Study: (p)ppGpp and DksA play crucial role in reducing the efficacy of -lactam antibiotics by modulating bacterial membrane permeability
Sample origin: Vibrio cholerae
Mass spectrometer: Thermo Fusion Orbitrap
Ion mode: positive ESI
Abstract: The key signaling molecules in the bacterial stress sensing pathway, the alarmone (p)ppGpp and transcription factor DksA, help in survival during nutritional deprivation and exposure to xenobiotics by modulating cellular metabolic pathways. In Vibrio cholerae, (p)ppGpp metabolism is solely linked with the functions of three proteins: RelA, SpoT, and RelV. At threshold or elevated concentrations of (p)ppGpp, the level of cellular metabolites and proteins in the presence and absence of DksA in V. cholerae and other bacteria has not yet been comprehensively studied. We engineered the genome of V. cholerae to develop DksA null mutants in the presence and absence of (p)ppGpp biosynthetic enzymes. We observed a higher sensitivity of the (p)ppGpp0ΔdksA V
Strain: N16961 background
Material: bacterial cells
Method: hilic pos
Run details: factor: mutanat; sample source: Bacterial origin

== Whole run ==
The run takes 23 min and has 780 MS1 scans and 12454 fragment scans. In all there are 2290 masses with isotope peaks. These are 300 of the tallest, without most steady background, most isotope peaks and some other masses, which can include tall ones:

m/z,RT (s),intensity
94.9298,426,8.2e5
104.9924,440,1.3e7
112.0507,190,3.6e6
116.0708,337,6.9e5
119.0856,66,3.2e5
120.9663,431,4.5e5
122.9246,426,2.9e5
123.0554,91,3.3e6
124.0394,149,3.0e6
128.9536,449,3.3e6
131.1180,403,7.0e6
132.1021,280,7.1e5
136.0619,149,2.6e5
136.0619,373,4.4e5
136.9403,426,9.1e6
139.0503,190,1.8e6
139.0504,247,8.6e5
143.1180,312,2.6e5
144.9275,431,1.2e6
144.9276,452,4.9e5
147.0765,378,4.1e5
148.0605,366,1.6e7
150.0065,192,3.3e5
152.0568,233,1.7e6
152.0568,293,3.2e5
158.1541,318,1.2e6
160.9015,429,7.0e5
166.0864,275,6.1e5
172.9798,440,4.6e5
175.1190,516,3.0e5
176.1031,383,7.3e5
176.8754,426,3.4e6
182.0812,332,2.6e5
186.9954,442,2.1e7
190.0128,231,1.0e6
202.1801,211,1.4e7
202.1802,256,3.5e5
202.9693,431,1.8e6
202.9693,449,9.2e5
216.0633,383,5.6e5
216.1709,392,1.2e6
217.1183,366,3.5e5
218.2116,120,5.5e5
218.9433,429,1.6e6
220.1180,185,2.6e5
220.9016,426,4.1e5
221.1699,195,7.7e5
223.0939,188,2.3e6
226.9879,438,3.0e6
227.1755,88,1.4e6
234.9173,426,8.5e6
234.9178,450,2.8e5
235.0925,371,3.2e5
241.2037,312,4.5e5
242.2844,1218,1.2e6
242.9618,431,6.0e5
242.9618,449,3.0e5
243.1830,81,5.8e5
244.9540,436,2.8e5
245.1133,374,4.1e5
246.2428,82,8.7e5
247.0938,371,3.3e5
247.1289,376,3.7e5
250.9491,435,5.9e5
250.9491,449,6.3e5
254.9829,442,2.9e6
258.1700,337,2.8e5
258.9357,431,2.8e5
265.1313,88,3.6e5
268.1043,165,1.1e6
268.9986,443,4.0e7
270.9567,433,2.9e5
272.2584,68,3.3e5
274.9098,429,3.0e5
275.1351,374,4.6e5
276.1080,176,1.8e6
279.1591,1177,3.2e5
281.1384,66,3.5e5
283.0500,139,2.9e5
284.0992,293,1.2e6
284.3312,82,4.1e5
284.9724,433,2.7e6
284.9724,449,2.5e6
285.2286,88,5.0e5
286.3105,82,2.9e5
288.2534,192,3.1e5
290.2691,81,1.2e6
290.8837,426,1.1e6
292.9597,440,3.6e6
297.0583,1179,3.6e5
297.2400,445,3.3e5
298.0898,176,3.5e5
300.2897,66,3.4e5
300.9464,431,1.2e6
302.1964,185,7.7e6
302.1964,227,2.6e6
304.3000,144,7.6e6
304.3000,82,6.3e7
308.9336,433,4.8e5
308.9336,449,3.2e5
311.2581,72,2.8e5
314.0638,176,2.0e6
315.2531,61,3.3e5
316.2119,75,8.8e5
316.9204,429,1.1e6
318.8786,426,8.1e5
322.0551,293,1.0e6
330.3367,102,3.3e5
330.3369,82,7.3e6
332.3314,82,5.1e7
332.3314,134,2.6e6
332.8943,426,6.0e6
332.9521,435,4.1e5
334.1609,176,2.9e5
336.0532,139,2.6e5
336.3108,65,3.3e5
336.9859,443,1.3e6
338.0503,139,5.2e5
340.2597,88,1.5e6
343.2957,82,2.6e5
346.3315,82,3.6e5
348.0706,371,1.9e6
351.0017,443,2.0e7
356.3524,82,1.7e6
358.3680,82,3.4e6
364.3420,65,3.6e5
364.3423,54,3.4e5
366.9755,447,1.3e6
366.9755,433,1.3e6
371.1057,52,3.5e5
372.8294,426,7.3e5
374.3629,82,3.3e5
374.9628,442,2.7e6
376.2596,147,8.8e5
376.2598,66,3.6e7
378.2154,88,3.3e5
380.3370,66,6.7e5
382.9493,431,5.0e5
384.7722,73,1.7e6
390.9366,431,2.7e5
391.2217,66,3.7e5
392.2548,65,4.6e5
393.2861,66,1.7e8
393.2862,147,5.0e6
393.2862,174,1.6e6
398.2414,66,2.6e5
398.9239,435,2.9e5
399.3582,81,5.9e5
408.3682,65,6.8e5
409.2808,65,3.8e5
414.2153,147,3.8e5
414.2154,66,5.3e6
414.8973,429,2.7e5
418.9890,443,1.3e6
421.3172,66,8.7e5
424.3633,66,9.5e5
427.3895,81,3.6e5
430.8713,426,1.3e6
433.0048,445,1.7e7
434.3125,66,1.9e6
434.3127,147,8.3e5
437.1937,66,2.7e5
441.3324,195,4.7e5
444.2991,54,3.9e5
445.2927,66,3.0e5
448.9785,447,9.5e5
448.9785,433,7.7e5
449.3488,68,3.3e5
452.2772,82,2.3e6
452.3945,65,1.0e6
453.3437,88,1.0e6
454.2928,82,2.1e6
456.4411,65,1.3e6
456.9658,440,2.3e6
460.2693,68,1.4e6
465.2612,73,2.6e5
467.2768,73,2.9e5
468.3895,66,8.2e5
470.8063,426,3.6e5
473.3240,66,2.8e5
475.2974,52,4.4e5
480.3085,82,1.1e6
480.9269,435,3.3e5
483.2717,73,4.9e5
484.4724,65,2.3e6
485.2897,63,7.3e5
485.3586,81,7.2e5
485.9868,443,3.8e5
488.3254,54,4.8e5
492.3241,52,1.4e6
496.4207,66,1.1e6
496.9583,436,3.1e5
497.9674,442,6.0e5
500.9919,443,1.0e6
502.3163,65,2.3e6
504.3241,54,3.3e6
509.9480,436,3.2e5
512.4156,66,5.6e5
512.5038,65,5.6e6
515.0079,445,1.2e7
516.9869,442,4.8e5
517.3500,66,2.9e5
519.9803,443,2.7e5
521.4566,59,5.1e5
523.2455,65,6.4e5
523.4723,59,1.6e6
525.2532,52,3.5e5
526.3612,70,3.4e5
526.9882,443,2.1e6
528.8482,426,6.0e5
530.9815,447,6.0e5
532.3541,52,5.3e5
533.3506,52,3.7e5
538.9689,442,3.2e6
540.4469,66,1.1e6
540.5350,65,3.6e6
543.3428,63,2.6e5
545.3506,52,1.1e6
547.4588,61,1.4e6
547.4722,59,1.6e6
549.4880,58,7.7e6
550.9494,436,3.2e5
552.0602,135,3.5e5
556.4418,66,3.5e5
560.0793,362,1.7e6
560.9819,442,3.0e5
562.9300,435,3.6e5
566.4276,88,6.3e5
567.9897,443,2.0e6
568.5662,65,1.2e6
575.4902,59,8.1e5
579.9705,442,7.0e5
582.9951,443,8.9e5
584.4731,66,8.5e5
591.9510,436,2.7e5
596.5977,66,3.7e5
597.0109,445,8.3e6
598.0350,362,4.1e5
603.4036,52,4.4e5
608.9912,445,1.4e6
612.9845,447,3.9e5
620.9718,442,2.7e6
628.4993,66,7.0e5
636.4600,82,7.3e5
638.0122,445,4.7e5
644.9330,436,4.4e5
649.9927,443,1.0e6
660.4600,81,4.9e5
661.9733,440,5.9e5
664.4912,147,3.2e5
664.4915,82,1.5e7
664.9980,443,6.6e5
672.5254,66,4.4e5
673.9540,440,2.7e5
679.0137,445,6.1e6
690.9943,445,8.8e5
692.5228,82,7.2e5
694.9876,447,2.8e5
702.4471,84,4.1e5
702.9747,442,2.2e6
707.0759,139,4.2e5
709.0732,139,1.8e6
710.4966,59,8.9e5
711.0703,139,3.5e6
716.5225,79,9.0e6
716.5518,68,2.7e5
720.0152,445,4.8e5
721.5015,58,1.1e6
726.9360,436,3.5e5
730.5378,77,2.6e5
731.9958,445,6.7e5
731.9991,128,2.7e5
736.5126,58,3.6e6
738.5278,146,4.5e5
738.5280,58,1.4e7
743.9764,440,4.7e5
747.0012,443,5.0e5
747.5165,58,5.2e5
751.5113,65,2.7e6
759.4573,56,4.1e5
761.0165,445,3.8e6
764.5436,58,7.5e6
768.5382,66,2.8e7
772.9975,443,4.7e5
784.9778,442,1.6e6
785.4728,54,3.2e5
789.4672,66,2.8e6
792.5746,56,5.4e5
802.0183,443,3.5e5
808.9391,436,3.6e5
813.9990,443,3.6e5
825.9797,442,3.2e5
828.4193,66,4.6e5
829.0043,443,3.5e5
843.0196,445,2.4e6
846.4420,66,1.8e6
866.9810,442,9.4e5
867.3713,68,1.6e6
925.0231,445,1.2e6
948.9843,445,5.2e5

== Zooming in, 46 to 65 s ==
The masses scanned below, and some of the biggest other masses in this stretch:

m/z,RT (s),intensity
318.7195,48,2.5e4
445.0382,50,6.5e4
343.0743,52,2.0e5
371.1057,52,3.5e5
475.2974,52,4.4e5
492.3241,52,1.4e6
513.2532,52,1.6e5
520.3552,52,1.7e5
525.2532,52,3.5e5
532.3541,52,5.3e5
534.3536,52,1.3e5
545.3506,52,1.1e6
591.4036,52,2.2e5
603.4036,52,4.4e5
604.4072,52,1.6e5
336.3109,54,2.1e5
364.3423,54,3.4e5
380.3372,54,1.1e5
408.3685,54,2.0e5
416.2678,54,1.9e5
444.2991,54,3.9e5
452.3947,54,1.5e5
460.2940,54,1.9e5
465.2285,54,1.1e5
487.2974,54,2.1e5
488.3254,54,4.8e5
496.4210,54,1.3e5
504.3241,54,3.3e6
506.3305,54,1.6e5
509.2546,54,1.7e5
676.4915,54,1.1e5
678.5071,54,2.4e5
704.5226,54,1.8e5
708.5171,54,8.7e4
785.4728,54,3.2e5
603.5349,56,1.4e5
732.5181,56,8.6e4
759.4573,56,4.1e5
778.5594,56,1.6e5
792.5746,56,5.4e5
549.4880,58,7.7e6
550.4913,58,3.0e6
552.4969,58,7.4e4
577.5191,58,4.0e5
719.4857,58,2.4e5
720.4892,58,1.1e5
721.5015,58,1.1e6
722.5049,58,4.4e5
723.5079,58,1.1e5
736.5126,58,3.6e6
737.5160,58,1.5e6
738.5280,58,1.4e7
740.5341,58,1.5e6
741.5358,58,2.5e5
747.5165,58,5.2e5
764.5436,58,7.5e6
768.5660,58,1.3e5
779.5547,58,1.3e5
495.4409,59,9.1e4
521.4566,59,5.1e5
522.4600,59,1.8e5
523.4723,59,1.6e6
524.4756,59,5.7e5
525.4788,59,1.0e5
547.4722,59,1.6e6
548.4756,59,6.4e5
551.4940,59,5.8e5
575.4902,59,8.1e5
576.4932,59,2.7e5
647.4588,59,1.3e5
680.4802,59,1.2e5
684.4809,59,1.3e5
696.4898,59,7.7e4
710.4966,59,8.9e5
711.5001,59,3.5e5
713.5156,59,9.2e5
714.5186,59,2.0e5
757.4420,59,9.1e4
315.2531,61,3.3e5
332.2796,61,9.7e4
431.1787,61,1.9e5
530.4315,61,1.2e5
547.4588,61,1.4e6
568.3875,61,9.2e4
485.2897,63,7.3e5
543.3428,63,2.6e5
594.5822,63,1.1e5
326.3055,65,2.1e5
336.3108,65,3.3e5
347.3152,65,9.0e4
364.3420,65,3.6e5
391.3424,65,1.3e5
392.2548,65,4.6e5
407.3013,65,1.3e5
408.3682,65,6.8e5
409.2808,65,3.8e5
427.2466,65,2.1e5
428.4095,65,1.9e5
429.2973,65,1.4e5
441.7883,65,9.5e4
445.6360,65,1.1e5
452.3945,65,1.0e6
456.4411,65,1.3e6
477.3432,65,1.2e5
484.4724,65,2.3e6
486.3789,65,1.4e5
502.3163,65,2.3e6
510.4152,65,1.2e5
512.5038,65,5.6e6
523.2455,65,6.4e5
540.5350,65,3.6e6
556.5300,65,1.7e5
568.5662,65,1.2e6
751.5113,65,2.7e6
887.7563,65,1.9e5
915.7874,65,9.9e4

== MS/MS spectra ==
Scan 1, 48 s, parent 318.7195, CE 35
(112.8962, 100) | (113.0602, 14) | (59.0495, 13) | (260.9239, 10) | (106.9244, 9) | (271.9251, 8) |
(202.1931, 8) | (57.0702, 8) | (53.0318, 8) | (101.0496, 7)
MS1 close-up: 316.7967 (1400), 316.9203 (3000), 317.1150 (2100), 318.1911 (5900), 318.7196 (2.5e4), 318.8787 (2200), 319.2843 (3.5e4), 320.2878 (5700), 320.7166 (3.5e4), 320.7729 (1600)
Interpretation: Reads as inorganic or metal-containing ion. Confidence 0.80. The spectrum may be mixed.

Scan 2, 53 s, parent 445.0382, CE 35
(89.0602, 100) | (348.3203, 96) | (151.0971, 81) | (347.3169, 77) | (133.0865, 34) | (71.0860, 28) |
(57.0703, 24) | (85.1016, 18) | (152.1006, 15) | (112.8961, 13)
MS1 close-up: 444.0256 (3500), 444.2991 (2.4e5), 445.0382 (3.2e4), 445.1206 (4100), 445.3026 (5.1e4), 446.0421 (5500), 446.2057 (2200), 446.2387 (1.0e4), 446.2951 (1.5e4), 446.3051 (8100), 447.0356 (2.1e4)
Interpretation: Unknown. The spectrum may be mixed.

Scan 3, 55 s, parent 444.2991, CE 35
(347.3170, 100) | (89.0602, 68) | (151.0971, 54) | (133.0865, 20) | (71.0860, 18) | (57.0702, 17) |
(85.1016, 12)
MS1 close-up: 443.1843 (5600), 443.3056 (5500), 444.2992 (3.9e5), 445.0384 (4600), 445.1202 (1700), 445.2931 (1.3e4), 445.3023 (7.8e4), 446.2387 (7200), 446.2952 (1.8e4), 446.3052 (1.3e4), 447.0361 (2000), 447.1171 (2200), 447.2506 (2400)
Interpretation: [M+NH4]+ of C20H42O7S; probably 2-[2-(2-tetradecoxyethoxy)ethoxy]ethyl hydrogen sulfate, CCCCCCCCCCCCCCOCCOCCOCCOS(=O)(=O)O or a near isomer. Confidence 0.71. Likely class: Organic sulfuric acids and derivatives.
Peak formulas, by exact mass: m/z 347.3170 C20H43O4+ loss of H3NO3S; m/z 151.0971 C6H15O4+; m/z 133.0865 C6H13O3+; m/z 89.0602 C4H9O2+; m/z 85.1016 C6H13+; m/z 71.0860 C5H11+; m/z 57.0702 C4H9+

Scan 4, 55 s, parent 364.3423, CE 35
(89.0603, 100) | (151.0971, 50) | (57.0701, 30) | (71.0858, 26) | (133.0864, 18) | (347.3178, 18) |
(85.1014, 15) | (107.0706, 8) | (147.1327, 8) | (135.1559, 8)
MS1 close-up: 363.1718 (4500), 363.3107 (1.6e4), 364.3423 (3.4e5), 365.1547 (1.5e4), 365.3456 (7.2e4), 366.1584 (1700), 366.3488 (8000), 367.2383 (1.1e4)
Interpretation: [M+NH4]+ of C20H42O4; a weak lead is 2-[2-(2-tetradecoxyethoxy)ethoxy]ethanol, CCCCCCCCCCCCCCOCCOCCOCCO or something close to it. Confidence 0.69. Likely class: Organooxygen compounds.
Peak formulas, by exact mass: m/z 347.3178 C20H43O4+ loss of NH3; m/z 151.0971 C6H15O4+; m/z 107.0706 C4H11O3+; m/z 85.1014 C6H13+; m/z 71.0858 C5H11+; m/z 57.0701 C4H9+

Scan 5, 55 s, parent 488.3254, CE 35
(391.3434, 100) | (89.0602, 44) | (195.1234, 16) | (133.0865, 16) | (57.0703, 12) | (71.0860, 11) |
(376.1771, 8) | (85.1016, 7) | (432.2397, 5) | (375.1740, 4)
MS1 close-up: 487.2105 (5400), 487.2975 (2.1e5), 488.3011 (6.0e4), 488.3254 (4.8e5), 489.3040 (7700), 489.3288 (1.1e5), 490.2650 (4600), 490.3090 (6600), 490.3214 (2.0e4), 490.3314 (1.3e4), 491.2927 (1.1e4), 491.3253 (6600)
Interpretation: [M+NH4]+ of C22H46O8S; probably CCCCCCCCCCCCCCOCCOCCOCCOCCOS(=O)(=O)O or a near isomer. Confidence 0.72.
Peak formulas, by exact mass: m/z 391.3434 C22H47O5+ loss of H3NO3S; m/z 195.1234 C8H19O5+; m/z 133.0865 C6H13O3+; m/z 89.0602 C4H9O2+; m/z 85.1016 C6H13+; m/z 71.0860 C5H11+; m/z 57.0703 C4H9+

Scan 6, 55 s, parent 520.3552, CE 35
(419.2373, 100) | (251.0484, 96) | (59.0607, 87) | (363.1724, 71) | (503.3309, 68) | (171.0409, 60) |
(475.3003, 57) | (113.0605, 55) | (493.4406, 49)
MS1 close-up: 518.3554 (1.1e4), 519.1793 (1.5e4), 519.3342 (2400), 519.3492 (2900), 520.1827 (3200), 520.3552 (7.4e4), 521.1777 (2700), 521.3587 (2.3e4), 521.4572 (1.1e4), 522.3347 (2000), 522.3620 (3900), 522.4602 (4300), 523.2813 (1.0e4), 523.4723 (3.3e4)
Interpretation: Ion formula probably C30H51NO4P+. Confidence 0.69.
Possible structures for C30H47O4P [M+NH4]+ (probability): 0.16 bis(4-nonylphenyl) hydrogen phosphate, CCCCCCCCCc1ccc(OP(=O)(O)Oc2ccc(CCCCCCCCC)cc2)cc1; 0.84 other
Peak formulas, by exact mass: m/z 503.3309 C30H48O4P+ loss of NH3; m/z 475.3003 C28H44O4P+ loss of C2H7N; m/z 419.2373 C24H36O4P+; m/z 363.1724 C20H28O4P+; m/z 251.0484 C12H12O4P+

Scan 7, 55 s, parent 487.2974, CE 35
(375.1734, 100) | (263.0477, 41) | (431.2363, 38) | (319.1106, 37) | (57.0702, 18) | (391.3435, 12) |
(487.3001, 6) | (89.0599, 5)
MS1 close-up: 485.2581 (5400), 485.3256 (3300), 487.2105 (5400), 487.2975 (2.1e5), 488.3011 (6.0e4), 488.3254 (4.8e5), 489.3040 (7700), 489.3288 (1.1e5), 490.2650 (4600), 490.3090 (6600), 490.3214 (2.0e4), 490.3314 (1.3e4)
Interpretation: Tentatively CC(C)(C)c1cc2c(c(C(C)(C)C)c1)OP(=O)(O)Oc1c(cc(C(C)(C)C)cc1C(C)(C)C)C2 (C29H43O4P, [M+H]+). Confidence 0.53. Likely class: Organic phosphoric acids and derivatives.
Possible structures for C29H43O4P [M+H]+ (probability): 0.53 CC(C)(C)c1cc2c(c(C(C)(C)C)c1)OP(=O)(O)Oc1c(cc(C(C)(C)C)cc1C(C)(C)C)C2; 0.04 CC(C)(C)c1ccc2c(C(C)(C)C)c1Cc1c(C(C)(C)C)ccc(c1C(C)(C)C)OP(=O)(O)O2; 0.04 COP1(=O)Oc2c(cc(C(C)(C)C)cc2C(C)(C)C)-c2cc(C(C)(C)C)cc(C(C)(C)C)c2O1; 0.04 CC(C)(C)c1cc2c(c(C(C)(C)C)c1)Cc1c(cc(C(C)(C)C)cc1C(C)(C)C)OP(=O)(O)O2; 0.35 other
Peak formulas, by exact mass: m/z 487.3001 precursor; m/z 431.2363 C25H36O4P+ loss of C4H8; m/z 375.1734 C21H28O4P+; m/z 319.1106 C17H20O4P+; m/z 263.0477 C13H12O4P+; m/z 57.0702 C4H9+

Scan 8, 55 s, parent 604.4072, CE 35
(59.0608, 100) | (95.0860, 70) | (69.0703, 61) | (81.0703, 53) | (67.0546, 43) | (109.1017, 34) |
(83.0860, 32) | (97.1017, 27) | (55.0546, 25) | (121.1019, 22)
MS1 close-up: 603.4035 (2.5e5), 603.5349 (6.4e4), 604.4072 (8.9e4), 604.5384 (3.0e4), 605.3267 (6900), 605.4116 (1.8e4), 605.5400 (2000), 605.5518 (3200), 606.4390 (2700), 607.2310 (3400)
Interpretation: No confident match or formula.

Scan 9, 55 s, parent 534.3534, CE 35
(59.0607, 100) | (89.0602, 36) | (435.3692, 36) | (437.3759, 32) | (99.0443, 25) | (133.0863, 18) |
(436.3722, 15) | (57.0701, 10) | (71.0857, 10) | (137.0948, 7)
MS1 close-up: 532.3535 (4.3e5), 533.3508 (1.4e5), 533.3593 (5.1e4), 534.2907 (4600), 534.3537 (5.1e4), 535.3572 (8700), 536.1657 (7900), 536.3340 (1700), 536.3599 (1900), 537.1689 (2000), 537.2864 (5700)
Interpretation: Ion formula probably C25H54NNaO7P+. The call may need more than this one scan.

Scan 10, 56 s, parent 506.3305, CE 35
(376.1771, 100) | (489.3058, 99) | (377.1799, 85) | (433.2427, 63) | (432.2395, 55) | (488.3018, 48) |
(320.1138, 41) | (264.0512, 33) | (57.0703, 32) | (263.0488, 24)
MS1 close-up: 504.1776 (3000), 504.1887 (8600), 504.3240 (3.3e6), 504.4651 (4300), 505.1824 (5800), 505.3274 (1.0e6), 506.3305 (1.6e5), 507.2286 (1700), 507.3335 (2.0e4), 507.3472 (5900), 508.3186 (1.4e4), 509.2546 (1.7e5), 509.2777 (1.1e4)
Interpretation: Ion formula probably C29H47NO4P+. The selected precursor is its M+2 isotope peak.

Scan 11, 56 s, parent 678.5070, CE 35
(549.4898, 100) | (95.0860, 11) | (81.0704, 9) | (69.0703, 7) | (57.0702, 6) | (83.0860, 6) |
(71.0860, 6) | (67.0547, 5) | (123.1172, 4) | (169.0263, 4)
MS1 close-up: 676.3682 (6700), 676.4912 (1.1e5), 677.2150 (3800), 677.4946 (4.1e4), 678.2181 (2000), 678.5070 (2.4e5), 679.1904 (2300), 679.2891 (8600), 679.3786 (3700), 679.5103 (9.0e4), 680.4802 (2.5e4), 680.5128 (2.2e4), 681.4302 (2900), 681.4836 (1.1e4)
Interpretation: [M+NH4]+ of C36H69O8P; a weak lead is CCCCCCC=CCCCCCCCC(=O)OC(COC(=O)CCCCCCCCCCCCCCC)COP(=O)(O)OC or something close to it. Confidence 0.66. Likely class: Glycerophospholipids.
Peak formulas, by exact mass: m/z 549.4898 C35H65O4+; m/z 169.0263 C4H10O5P+; m/z 123.1172 C9H15+; m/z 95.0860 C7H11+; m/z 83.0860 C6H11+; m/z 81.0704 C6H9+; m/z 71.0860 C5H11+; m/z 69.0703 C5H9+; m/z 67.0547 C5H7+; m/z 57.0702 C4H9+

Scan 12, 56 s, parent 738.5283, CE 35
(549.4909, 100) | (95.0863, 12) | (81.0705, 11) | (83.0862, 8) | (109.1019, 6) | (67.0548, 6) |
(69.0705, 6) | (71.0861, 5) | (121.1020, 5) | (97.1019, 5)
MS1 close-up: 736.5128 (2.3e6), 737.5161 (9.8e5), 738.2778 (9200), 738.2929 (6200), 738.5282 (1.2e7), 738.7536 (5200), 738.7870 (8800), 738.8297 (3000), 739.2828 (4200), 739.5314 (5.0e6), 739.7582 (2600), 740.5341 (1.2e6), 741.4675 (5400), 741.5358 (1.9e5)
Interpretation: PG 32:1, C38H73O10P, [M+NH4]+; phosphatidylglycerol (or its isomer BMP) by its class-specific fragments. Only the total of carbons and double bonds is known.
Peak formulas, by exact mass: m/z 549.4909 C35H65O4+; m/z 121.1020 C9H13+; m/z 109.1019 C8H13+; m/z 97.1019 C7H13+; m/z 95.0863 C7H11+; m/z 83.0862 C6H11+; m/z 81.0705 C6H9+; m/z 71.0861 C5H11+; m/z 69.0705 C5H9+; m/z 67.0548 C5H7+

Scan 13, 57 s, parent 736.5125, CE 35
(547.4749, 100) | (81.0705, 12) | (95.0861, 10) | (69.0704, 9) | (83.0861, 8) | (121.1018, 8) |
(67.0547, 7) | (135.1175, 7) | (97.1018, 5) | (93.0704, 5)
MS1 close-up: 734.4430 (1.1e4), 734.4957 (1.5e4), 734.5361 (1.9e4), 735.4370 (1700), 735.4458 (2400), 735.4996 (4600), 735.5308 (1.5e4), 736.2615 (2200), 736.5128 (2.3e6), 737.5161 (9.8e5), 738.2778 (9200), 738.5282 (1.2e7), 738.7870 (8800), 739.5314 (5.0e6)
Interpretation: PG 32:2, C38H71O10P, [M+NH4]+; phosphatidylglycerol (or its isomer BMP) by its class-specific fragments.
Peak formulas, by exact mass: m/z 547.4749 C35H63O4+; m/z 135.1175 C10H15+; m/z 121.1018 C9H13+; m/z 97.1018 C7H13+; m/z 95.0861 C7H11+; m/z 93.0704 C7H9+; m/z 83.0861 C6H11+; m/z 81.0705 C6H9+; m/z 69.0704 C5H9+; m/z 67.0547 C5H7+

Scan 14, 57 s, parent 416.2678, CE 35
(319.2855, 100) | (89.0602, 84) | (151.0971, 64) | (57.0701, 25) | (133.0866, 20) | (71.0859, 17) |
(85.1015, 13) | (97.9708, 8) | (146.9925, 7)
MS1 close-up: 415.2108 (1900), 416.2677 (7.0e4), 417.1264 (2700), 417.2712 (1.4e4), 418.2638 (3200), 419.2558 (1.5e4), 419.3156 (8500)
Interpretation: [M+NH4]+ of C18H38O7S; a weak lead is 2-[2-(2-dodecoxyethoxy)ethoxy]ethyl hydrogen sulfate, CCCCCCCCCCCCOCCOCCOCCOS(=O)(=O)O or something close to it. Confidence 0.69.
Peak formulas, by exact mass: m/z 319.2855 C18H39O4+ loss of H3NO3S; m/z 151.0971 C6H15O4+; m/z 133.0866 C6H13O3+; m/z 89.0602 C4H9O2+; m/z 85.1015 C6H13+; m/z 71.0859 C5H11+; m/z 57.0701 C4H9+

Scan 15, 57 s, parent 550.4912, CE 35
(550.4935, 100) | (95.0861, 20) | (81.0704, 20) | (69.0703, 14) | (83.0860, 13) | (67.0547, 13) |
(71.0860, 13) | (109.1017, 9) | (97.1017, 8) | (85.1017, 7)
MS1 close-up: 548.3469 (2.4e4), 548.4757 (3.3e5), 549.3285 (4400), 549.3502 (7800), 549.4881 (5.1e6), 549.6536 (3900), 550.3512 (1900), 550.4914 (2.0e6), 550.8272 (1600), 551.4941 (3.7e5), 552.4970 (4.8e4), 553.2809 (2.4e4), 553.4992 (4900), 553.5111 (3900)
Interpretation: Ion formula probably C35H65O4+.

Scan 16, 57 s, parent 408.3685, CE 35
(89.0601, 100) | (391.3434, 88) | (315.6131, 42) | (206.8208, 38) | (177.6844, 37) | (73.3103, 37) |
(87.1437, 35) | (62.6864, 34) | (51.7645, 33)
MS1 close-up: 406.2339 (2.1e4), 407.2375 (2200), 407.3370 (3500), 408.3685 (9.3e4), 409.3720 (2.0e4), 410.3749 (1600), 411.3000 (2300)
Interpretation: Ion formula probably C22H50NO5+. A better scan would help confirm this. Some main peaks are unassigned, so the spectrum may be mixed.

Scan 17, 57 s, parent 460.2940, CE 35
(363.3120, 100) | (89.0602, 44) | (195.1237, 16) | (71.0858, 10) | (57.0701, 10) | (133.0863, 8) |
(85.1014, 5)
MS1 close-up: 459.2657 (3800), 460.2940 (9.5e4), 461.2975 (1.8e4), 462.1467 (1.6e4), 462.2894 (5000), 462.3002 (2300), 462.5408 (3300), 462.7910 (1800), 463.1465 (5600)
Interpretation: [M+NH4]+ of C20H42O8S; probably CCCCCCCCCCCCOCCOCCOCCOCCOS(=O)(=O)O or a near isomer. Confidence 0.74. Likely class: Organic sulfuric acids and derivatives.
Peak formulas, by exact mass: m/z 363.3120 C20H43O5+ loss of H3NO3S; m/z 195.1237 C8H19O5+; m/z 133.0863 C6H13O3+; m/z 89.0602 C4H9O2+; m/z 85.1014 C6H13+; m/z 71.0858 C5H11+; m/z 57.0701 C4H9+

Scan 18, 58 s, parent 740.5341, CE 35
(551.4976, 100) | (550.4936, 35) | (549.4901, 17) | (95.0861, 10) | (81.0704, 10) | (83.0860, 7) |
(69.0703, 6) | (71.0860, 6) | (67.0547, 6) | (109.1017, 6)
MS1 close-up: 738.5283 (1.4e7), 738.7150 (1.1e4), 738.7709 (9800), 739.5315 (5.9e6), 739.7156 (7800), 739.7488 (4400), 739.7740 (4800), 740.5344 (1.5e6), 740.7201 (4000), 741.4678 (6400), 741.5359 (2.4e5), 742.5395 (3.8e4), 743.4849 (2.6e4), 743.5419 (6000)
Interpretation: Ion formula probably C38H77NO10P+.

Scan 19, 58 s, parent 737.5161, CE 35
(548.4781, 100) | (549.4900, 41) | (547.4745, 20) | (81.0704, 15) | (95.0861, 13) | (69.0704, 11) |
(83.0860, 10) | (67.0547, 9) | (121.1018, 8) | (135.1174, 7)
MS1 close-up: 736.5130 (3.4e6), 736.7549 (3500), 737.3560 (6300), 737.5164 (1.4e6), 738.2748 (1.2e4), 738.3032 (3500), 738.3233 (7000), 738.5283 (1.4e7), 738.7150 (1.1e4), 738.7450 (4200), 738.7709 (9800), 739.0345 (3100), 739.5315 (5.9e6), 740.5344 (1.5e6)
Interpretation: The ion is C38H75NO10P+. The selected precursor is its M+1 isotope peak. Confidence 0.97.

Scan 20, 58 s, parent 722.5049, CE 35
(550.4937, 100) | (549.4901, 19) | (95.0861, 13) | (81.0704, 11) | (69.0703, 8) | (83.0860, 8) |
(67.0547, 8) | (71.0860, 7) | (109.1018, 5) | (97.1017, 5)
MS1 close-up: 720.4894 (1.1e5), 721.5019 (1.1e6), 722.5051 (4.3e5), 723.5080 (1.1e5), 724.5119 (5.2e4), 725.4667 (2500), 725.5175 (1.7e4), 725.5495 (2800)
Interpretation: The ion is C38H74O10P+. The selected precursor is its M+1 isotope peak.

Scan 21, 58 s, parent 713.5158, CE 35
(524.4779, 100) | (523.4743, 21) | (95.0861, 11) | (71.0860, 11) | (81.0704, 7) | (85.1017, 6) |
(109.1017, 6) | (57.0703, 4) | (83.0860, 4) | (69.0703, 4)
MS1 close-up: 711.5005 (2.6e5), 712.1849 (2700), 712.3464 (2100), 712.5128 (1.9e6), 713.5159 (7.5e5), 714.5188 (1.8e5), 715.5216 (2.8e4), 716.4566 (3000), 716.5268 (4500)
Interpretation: No annotation.

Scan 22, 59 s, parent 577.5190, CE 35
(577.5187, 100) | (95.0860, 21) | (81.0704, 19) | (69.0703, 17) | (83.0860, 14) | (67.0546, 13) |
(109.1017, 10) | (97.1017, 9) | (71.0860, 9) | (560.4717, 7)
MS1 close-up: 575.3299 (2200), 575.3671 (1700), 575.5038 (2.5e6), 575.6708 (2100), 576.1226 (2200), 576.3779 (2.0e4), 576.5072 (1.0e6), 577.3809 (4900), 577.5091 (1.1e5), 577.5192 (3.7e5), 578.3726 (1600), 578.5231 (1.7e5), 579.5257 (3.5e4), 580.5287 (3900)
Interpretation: The ion is C37H69O4+. Confidence 1.00.
Peak formulas, by exact mass: m/z 577.5187 precursor; m/z 109.1017 C8H13+; m/z 97.1017 C7H13+; m/z 95.0860 C7H11+; m/z 83.0860 C6H11+; m/z 81.0704 C6H9+; m/z 71.0860 C5H11+; m/z 69.0703 C5H9+; m/z 67.0546 C5H7+

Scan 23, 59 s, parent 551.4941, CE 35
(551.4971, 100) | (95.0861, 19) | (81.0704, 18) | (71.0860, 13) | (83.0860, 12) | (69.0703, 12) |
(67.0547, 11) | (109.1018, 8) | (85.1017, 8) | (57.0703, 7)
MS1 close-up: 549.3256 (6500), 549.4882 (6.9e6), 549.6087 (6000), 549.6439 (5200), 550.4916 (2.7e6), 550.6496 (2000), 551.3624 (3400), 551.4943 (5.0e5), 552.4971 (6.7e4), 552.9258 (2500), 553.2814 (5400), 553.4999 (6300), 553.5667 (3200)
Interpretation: Ion formula probably C35H65O4+.

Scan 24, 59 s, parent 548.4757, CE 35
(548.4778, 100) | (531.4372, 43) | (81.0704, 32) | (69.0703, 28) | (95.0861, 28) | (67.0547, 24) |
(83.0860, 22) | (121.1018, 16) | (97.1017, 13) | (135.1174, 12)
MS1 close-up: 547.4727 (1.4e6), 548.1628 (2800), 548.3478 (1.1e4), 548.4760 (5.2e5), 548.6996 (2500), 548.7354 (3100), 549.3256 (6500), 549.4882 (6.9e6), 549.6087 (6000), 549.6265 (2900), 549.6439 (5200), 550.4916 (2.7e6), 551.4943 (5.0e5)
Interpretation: The ion is C35H63O4+. Confidence 0.95. Likely class: Glycerolipids. The selected precursor is its M+1 isotope peak.

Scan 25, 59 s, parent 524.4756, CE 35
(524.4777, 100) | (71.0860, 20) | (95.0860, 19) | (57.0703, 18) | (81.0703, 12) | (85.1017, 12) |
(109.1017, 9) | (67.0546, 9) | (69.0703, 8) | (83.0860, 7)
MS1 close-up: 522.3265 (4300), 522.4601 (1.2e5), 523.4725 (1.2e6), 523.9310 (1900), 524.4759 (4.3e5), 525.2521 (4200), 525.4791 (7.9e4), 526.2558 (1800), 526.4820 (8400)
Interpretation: Ion formula probably C33H63O4+.

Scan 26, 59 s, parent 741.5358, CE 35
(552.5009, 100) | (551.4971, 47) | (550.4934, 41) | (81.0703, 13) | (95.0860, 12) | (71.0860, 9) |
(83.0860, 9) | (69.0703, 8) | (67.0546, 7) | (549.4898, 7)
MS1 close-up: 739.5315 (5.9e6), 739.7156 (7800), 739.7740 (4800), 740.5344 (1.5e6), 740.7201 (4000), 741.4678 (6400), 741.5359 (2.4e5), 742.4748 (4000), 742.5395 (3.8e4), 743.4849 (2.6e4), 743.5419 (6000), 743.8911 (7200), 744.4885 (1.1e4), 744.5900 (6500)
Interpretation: Unassigned.

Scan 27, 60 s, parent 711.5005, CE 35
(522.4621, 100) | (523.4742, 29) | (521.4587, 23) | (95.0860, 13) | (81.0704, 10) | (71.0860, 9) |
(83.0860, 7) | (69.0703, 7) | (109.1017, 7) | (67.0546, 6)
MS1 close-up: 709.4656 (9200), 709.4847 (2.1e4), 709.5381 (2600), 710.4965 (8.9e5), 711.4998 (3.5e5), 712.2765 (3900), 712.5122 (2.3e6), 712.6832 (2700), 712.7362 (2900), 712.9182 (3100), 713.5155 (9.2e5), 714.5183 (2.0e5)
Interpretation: The ion is C36H73NO10P+. The selected precursor is its M+1 isotope peak.

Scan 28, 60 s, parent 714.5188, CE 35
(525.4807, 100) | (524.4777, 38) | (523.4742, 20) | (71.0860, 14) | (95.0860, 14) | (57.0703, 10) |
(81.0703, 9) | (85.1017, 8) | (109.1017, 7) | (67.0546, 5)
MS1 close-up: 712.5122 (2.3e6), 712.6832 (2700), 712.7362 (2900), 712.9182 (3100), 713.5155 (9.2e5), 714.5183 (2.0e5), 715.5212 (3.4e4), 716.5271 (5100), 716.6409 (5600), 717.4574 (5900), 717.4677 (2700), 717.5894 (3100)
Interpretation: Not annotated.

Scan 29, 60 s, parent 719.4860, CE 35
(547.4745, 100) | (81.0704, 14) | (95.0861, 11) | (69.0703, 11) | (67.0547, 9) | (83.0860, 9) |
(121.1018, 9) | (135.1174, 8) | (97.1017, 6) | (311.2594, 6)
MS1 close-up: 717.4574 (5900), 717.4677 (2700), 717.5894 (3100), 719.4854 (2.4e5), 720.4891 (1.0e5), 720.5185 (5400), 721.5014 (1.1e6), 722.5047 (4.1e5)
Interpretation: Elutes with scan 13, and the two masses fit one molecule, C38H71O10P, as [M+NH4]+ there and [M+H]+ here. That would make the ion C38H72O10P+.
Peak formulas, by exact mass: m/z 547.4745 C35H63O4+; m/z 311.2594 C19H35O3+; m/z 135.1174 C10H15+; m/z 121.1018 C9H13+; m/z 97.1017 C7H13+; m/z 95.0861 C7H11+; m/z 83.0860 C6H11+; m/z 81.0704 C6H9+; m/z 69.0703 C5H9+; m/z 67.0547 C5H7+

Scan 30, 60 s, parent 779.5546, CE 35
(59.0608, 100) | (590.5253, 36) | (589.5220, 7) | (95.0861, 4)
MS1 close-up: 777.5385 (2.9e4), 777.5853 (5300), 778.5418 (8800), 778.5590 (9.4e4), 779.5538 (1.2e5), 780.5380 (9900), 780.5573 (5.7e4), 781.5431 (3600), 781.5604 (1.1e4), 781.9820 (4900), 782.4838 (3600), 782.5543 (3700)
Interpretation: The ion is C40H80N2O10P+. Another ion of the same compound would help confirm this. Confidence 0.93.
Peak formulas, by exact mass: m/z 589.5220 C38H69O4+; m/z 95.0861 C7H11+; m/z 59.0608 C2H7N2+

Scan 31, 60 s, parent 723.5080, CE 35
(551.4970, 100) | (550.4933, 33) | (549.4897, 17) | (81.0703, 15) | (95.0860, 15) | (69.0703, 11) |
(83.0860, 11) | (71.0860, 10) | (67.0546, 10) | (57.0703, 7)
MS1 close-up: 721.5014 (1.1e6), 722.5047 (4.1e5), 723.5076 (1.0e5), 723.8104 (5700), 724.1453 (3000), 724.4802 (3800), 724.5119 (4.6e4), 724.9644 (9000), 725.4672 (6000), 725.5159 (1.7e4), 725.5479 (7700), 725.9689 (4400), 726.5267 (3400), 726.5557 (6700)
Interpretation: Ion formula probably C38H74O10P+.

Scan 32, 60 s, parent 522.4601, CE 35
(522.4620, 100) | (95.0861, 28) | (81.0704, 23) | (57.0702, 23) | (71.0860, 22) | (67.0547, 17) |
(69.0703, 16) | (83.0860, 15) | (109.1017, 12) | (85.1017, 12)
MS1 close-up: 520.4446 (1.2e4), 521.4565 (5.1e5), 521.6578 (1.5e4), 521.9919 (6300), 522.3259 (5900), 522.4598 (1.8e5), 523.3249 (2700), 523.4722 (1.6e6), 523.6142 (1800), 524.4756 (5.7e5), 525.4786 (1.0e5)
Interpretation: Ion formula probably C33H61O4+.

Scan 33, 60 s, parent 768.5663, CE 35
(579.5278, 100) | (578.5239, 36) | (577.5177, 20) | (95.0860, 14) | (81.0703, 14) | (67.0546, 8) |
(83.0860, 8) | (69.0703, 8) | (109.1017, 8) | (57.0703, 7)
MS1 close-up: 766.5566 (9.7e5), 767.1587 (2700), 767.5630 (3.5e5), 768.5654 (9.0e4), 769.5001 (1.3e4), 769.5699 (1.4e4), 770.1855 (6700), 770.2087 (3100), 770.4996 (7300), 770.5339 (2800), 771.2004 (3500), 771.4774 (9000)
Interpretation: Ion formula probably C40H81NO10P+.

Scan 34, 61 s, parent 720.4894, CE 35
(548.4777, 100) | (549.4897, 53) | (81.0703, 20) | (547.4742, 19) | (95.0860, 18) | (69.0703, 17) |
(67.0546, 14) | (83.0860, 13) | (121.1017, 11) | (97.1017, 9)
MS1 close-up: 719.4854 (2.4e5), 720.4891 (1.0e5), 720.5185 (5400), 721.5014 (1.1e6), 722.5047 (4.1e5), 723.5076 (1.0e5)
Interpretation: The ion is C38H72O10P+. Confidence 0.94. Likely class: Glycerophospholipids. The selected precursor is its M+1 isotope peak.

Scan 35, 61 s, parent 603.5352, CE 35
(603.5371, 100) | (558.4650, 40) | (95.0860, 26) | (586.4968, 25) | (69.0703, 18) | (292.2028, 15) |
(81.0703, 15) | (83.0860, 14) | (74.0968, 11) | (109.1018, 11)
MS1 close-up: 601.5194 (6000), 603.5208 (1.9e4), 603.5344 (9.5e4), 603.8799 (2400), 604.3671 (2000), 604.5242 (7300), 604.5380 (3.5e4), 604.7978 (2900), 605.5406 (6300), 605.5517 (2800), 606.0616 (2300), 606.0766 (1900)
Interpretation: Ion formula probably C39H71O4+. The call may need more than this one scan. Confidence 0.70.
Peak formulas, by exact mass: m/z 603.5371 precursor; m/z 109.1018 C8H13+; m/z 95.0860 C7H11+; m/z 83.0860 C6H11+; m/z 81.0703 C6H9+; m/z 69.0703 C5H9+

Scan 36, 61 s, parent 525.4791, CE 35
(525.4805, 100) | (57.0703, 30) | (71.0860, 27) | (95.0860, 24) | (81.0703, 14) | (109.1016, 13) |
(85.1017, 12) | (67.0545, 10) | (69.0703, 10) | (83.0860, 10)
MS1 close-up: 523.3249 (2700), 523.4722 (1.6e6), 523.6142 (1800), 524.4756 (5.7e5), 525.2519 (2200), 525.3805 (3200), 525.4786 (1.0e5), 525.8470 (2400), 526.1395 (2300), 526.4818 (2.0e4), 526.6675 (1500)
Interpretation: Tentative formulas, best first: C35H61N2O+, score 0.41.

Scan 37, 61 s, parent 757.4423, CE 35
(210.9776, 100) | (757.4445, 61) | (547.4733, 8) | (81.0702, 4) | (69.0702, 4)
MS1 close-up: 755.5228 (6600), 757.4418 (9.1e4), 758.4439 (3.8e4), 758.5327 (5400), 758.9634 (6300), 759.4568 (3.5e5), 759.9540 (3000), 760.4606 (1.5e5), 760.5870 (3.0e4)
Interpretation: Elutes with scan 13, and together they fit one molecule, C38H71O10P, as [M+NH4]+ there and [M+K]+ here. The ion is then C38H71KO10P+.
Peak formulas, by exact mass: m/z 757.4445 precursor; m/z 547.4733 C35H63O4+; m/z 210.9776 C3H9KO6P+; m/z 81.0702 C6H9+; m/z 69.0702 C5H9+

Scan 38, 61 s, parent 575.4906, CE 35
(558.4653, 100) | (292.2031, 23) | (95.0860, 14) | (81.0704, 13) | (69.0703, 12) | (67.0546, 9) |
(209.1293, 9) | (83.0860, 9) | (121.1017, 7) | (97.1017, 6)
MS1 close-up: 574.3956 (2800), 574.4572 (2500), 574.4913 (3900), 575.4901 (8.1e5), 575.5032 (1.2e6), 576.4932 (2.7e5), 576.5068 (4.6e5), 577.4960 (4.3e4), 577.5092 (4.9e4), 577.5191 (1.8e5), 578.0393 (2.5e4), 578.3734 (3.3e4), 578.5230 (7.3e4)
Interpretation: C34H63N4O3+; most likely C34H59N3O3 as [M+NH4]+. No structure assigned. Confidence 0.80. The spectrum may be mixed.
Possible structures for C34H59N3O3 [M+NH4]+ (probability): 0.10 CCCCCCCCCCCCCCCCCC(=O)Nc1cc(NC(=O)C(C)(C)C)cc(NC(=O)C(C)(C)C)c1 (in silico); 0.90 other
Peak formulas, by exact mass: m/z 558.4653 C34H60N3O3+ loss of NH3; m/z 292.2031 C16H26N3O2+; m/z 209.1293 C11H17N2O2+; m/z 121.1017 C9H13+; m/z 97.1017 C7H13+; m/z 95.0860 C7H11+; m/z 83.0860 C6H11+; m/z 81.0704 C6H9+; m/z 69.0703 C5H9+; m/z 67.0546 C5H7+

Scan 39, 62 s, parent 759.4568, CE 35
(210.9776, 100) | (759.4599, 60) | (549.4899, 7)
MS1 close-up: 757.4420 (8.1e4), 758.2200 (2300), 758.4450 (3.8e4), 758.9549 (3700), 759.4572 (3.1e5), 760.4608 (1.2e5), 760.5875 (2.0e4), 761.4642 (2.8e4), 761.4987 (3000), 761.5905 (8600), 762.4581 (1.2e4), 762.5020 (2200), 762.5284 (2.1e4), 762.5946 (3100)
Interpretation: Elutes with scan 12, and together they fit one molecule, C38H73O10P, as [M+NH4]+ there and [M+K]+ here. That would make the ion C38H73KO10P+.
Peak formulas, by exact mass: m/z 759.4599 precursor; m/z 549.4899 C35H65O4+; m/z 210.9776 C3H9KO6P+

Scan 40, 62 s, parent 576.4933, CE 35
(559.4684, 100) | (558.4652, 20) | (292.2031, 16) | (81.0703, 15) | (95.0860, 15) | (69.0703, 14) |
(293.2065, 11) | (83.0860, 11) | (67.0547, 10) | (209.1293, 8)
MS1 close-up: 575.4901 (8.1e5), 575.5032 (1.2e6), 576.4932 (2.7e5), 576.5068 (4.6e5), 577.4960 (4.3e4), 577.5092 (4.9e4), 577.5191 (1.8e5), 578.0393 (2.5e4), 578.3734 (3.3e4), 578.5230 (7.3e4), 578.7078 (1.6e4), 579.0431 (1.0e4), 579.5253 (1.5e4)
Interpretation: The ion is C34H63N4O3+. The selected precursor is its M+1 isotope peak. The spectrum may be mixed.

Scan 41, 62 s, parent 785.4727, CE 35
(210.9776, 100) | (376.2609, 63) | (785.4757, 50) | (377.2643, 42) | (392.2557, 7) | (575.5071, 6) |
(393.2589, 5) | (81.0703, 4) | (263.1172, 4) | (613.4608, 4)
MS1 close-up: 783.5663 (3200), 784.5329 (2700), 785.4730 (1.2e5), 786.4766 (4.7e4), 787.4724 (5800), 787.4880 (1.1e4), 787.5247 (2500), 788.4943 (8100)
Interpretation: The ion is C40H75KO10P+. Another ion of the same compound would help confirm this.

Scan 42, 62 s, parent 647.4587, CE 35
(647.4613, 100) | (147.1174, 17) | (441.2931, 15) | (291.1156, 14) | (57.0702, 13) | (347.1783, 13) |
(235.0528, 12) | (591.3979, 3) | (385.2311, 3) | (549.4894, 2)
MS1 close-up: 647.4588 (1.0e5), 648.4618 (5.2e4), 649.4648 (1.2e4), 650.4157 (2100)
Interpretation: C42H64O3P+; most likely C42H63O3P as [M+H]+. No structure assigned. Confidence 0.95. Likely class: Benzene and substituted derivatives.
Peak formulas, by exact mass: m/z 647.4613 precursor; m/z 591.3979 C38H56O3P+ loss of C4H8; m/z 347.1783 C20H28O3P+; m/z 291.1156 C16H20O3P+; m/z 235.0528 C12H12O3P+; m/z 147.1174 C11H15+; m/z 57.0702 C4H9+

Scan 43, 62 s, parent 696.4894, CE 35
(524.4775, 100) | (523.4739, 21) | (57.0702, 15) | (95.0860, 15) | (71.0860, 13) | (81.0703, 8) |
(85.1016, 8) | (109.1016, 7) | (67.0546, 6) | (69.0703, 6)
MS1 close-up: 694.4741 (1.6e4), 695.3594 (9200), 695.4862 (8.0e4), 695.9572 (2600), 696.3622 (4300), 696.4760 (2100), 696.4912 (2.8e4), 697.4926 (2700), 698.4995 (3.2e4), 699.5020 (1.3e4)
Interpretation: Not annotated.

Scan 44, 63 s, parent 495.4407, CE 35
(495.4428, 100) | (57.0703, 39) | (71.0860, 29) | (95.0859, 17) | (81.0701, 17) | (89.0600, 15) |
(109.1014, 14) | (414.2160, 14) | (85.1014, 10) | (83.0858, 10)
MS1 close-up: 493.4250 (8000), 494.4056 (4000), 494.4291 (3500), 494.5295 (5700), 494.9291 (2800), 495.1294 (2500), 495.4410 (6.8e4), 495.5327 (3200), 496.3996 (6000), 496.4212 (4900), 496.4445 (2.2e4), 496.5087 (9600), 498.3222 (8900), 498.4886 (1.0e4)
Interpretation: Ion formula probably C31H59O4+.
Peak formulas, by exact mass: m/z 495.4428 precursor; m/z 109.1014 C8H13+; m/z 95.0859 C7H11+; m/z 85.1014 C6H13+; m/z 83.0858 C6H11+; m/z 81.0701 C6H9+; m/z 71.0860 C5H11+; m/z 57.0703 C4H9+

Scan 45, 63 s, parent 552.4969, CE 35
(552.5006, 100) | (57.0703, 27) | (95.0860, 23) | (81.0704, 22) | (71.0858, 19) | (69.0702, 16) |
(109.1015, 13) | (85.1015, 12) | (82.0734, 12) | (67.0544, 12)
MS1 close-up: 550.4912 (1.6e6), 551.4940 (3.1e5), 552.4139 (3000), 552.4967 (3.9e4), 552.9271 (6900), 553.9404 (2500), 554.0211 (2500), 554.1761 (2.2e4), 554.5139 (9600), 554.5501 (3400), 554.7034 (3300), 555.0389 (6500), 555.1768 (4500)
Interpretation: Tentative formulas, best first: C34H66NO4+, score 0.17.

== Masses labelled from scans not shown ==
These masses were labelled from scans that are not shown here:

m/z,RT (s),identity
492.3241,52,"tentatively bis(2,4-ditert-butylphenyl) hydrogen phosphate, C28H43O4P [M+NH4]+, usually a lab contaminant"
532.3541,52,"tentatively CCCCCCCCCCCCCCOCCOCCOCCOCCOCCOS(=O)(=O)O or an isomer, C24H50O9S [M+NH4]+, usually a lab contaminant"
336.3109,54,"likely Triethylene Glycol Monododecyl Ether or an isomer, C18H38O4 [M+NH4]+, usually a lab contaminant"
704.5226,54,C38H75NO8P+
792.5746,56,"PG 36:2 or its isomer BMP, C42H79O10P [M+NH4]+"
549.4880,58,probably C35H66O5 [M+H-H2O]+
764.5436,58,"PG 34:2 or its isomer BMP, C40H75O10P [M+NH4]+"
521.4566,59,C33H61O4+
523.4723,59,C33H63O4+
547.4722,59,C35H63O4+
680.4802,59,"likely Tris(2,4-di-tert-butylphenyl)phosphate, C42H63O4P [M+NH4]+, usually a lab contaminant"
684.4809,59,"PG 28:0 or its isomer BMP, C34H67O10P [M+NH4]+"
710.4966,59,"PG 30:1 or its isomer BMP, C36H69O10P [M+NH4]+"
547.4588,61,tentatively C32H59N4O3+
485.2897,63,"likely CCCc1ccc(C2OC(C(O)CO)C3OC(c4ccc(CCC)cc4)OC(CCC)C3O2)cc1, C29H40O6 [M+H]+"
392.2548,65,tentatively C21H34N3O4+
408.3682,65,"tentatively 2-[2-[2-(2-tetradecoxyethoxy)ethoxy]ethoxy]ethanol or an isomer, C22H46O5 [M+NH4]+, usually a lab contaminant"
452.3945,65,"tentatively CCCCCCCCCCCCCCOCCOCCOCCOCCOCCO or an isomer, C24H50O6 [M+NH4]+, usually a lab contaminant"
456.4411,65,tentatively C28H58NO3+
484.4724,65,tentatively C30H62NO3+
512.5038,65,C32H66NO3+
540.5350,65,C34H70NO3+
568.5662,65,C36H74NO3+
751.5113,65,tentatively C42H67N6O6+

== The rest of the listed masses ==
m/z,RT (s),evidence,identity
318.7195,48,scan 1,probably an inorganic or metal-containing ion
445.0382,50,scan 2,not assigned
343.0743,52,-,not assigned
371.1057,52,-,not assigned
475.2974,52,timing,"probably [M+H]+ of the molecule that gives 492.3241 (C28H43O4P), usually a lab contaminant"
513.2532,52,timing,"probably [M+K]+ of the molecule that gives 492.3241 (C28H43O4P), usually a lab contaminant"
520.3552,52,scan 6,tentatively C30H51NO4P+
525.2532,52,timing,"probably [M+K]+ of the molecule that gives 487.2974 (C29H43O4P), usually a lab contaminant"
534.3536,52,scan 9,tentatively C25H54NNaO7P+
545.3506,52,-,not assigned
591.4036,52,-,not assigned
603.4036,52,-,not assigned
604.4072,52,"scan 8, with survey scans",probably an isotope peak of 603.4036
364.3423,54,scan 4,"tentatively 2-[2-(2-tetradecoxyethoxy)ethoxy]ethanol or an isomer, C20H42O4 [M+NH4]+, usually a lab contaminant"
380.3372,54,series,"likely an ethoxylated polymer, in a series with steps of C2H4O"
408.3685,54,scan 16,"tentatively C22H50NO5+ (the spectrum may be mixed), in a PEG-type series, so probably a contaminant"
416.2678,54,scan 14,"tentatively 2-[2-(2-dodecoxyethoxy)ethoxy]ethyl hydrogen sulfate or an isomer, C18H38O7S [M+NH4]+, usually a lab contaminant"
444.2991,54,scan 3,"likely 2-[2-(2-tetradecoxyethoxy)ethoxy]ethyl hydrogen sulfate or an isomer, C20H42O7S [M+NH4]+, usually a lab contaminant"
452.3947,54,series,"likely an ethoxylated polymer, in a series with steps of C2H4O"
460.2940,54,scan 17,"likely CCCCCCCCCCCCOCCOCCOCCOCCOS(=O)(=O)O or an isomer, C20H42O8S [M+NH4]+, usually a lab contaminant"
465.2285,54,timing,"probably [M+K]+ of the molecule that gives 444.2991 (C20H42O7S), usually a lab contaminant"
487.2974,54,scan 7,"tentatively CC(C)(C)c1cc2c(c(C(C)(C)C)c1)OP(=O)(O)Oc1c(cc(C(C)(C)C)cc1C(C)(C)C)C2, C29H43O4P [M+H]+, usually a lab contaminant"
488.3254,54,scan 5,"likely CCCCCCCCCCCCCCOCCOCCOCCOCCOS(=O)(=O)O or an isomer, C22H46O8S [M+NH4]+, usually a lab contaminant"
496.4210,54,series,"likely an ethoxylated polymer, in a series with steps of C2H4O"
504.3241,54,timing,"probably [M+NH4]+ of the molecule that gives 487.2974 (C29H43O4P), usually a lab contaminant"
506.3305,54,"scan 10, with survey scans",probably an isotope peak of 504.3241
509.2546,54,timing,"probably [M+K]+ of the molecule that gives 488.3254 (likely CCCCCCCCCCCCCCOCCOCCOCCOCCOS(=O)(=O)O or an isomer), usually a lab contaminant"
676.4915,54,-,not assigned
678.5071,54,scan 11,"tentatively CCCCCCC=CCCCCCCCC(=O)OC(COC(=O)CCCCCCCCCCCCCCC)COP(=O)(O)OC or an isomer, C36H69O8P [M+NH4]+"
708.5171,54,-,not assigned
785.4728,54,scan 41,probably C40H75KO10P+
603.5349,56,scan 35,tentatively C39H71O4+
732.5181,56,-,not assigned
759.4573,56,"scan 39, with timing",probably [M+K]+ of the molecule that gives 738.5280 (PG 32:1 or its isomer BMP)
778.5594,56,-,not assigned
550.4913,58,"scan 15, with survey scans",probably an isotope peak of 549.4880
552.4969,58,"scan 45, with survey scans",probably an isotope peak of 549.4880
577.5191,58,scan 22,C37H69O4+
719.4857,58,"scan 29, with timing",probably [M+H]+ of the molecule that gives 736.5126 (PG 32:2 or its isomer BMP)
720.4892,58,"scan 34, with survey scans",probably an isotope peak of 719.4857
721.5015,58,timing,probably [M+H]+ of the molecule that gives 738.5280 (PG 32:1 or its isomer BMP)
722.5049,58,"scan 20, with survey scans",probably an isotope peak of 721.5015
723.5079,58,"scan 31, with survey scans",probably an isotope peak of 721.5015
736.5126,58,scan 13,"PG 32:2 or its isomer BMP, C38H71O10P [M+NH4]+"
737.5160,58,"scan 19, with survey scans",probably an isotope peak of 736.5126
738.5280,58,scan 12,"PG 32:1 or its isomer BMP, C38H73O10P [M+NH4]+"
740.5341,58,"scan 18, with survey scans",probably an isotope peak of 738.5280
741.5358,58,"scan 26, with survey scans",probably an isotope peak of 738.5280
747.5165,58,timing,probably [M+H]+ of the molecule that gives 764.5436 (PG 34:2 or its isomer BMP)
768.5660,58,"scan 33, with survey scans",probably an isotope peak of 764.5436
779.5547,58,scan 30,probably C40H80N2O10P+
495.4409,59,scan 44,tentatively C31H59O4+
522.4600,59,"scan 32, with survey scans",probably an isotope peak of 521.4566
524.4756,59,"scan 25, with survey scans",probably an isotope peak of 523.4723
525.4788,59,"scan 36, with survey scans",probably an isotope peak of 523.4723
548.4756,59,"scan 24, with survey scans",probably an isotope peak of 547.4588
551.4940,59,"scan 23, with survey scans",probably an isotope peak of 549.4880
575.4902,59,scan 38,probably C34H59N3O3 [M+NH4]+ (the spectrum may be mixed)
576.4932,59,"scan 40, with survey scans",probably an isotope peak of 575.4902
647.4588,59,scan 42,probably C42H63O3P [M+H]+
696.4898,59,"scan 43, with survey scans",probably an isotope peak of 695.4861
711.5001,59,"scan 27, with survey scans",probably an isotope peak of 710.4966
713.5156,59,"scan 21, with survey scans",probably an isotope peak of 712.5124
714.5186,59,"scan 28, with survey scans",probably an isotope peak of 712.5124
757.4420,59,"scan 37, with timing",probably [M+K]+ of the molecule that gives 736.5126 (PG 32:2 or its isomer BMP)
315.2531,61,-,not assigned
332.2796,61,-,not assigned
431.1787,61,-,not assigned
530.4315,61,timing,probably [M+H]+ of the molecule that gives 547.4588 (tentatively C32H55N3O3)
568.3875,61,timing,probably [M+K]+ of the molecule that gives 547.4588 (tentatively C32H55N3O3)
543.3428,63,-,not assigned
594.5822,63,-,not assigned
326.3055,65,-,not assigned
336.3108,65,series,"likely an ethoxylated polymer, in a series with steps of C2H4O"
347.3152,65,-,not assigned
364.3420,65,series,"likely an ethoxylated polymer, in a series with steps of C2H4O"
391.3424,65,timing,"probably [M+H]+ of the molecule that gives 408.3682 (C22H46O5), usually a lab contaminant"
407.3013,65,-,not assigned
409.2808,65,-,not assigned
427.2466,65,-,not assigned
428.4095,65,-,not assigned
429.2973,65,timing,"probably [M+K]+ of the molecule that gives 408.3682 (C22H46O5), usually a lab contaminant"
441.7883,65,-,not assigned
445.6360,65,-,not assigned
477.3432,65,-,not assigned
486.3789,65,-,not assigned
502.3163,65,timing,probably [M+NH4]+ of the molecule that gives 485.2897 (C29H40O6)
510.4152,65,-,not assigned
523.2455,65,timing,probably [M+K]+ of the molecule that gives 485.2897 (C29H40O6)
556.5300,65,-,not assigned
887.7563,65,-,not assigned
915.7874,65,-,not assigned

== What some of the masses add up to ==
- At 52 s, 3 masses probably come from one molecule, tentatively bis(2,4-ditert-butylphenyl) hydrogen phosphate (C28H43O4P), usually a lab contaminant: 492.3241 [M+NH4]+, 475.2974 [M+H]+ and 513.2532 [M+K]+.
- At 54 s, 2 masses probably come from one molecule, likely CCCCCCCCCCCCCCOCCOCCOCCOCCOS(=O)(=O)O or an isomer (C22H46O8S), usually a lab contaminant: 488.3254 [M+NH4]+ and 509.2546 [M+K]+.
- At 54 s, 2 masses probably come from one molecule, likely 2-[2-(2-tetradecoxyethoxy)ethoxy]ethyl hydrogen sulfate or an isomer (C20H42O7S), usually a lab contaminant: 444.2991 [M+NH4]+ and 465.2285 [M+K]+.
- At 54 s, 3 masses probably come from one molecule, tentatively CC(C)(C)c1cc2c(c(C(C)(C)C)c1)OP(=O)(O)Oc1c(cc(C(C)(C)C)cc1C(C)(C)C)C2 (C29H43O4P), usually a lab contaminant: 487.2974 [M+H]+, 504.3241 [M+NH4]+ and 525.2532 [M+K]+.
- At 58 s, 3 masses probably come from one molecule, PG 32:1 or its isomer BMP (C38H73O10P): 738.5280 [M+NH4]+, 721.5015 [M+H]+ and 759.4573 [M+K]+.
- At 58 s, 3 masses probably come from one molecule, PG 32:2 or its isomer BMP (C38H71O10P): 736.5126 [M+NH4]+, 719.4857 [M+H]+ and 757.4420 [M+K]+.
- At 58 s, 2 masses probably come from one molecule, PG 34:2 or its isomer BMP (C40H75O10P): 764.5436 [M+NH4]+ and 747.5165 [M+H]+.
- At 61 s, 3 masses probably come from one molecule, C32H55N3O3: 547.4588 [M+NH4]+, 530.4315 [M+H]+ and 568.3875 [M+K]+.
- At 63 s, 3 masses probably come from one molecule, likely CCCc1ccc(C2OC(C(O)CO)C3OC(c4ccc(CCC)cc4)OC(CCC)C3O2)cc1 (C29H40O6): 485.2897 [M+H]+, 502.3163 [M+NH4]+ and 523.2455 [M+K]+.
- At 65 s, 3 masses probably come from one molecule, tentatively 2-[2-[2-(2-tetradecoxyethoxy)ethoxy]ethoxy]ethanol or an isomer (C22H46O5), usually a lab contaminant: 408.3682 [M+NH4]+, 391.3424 [M+H]+ and 429.2973 [M+K]+.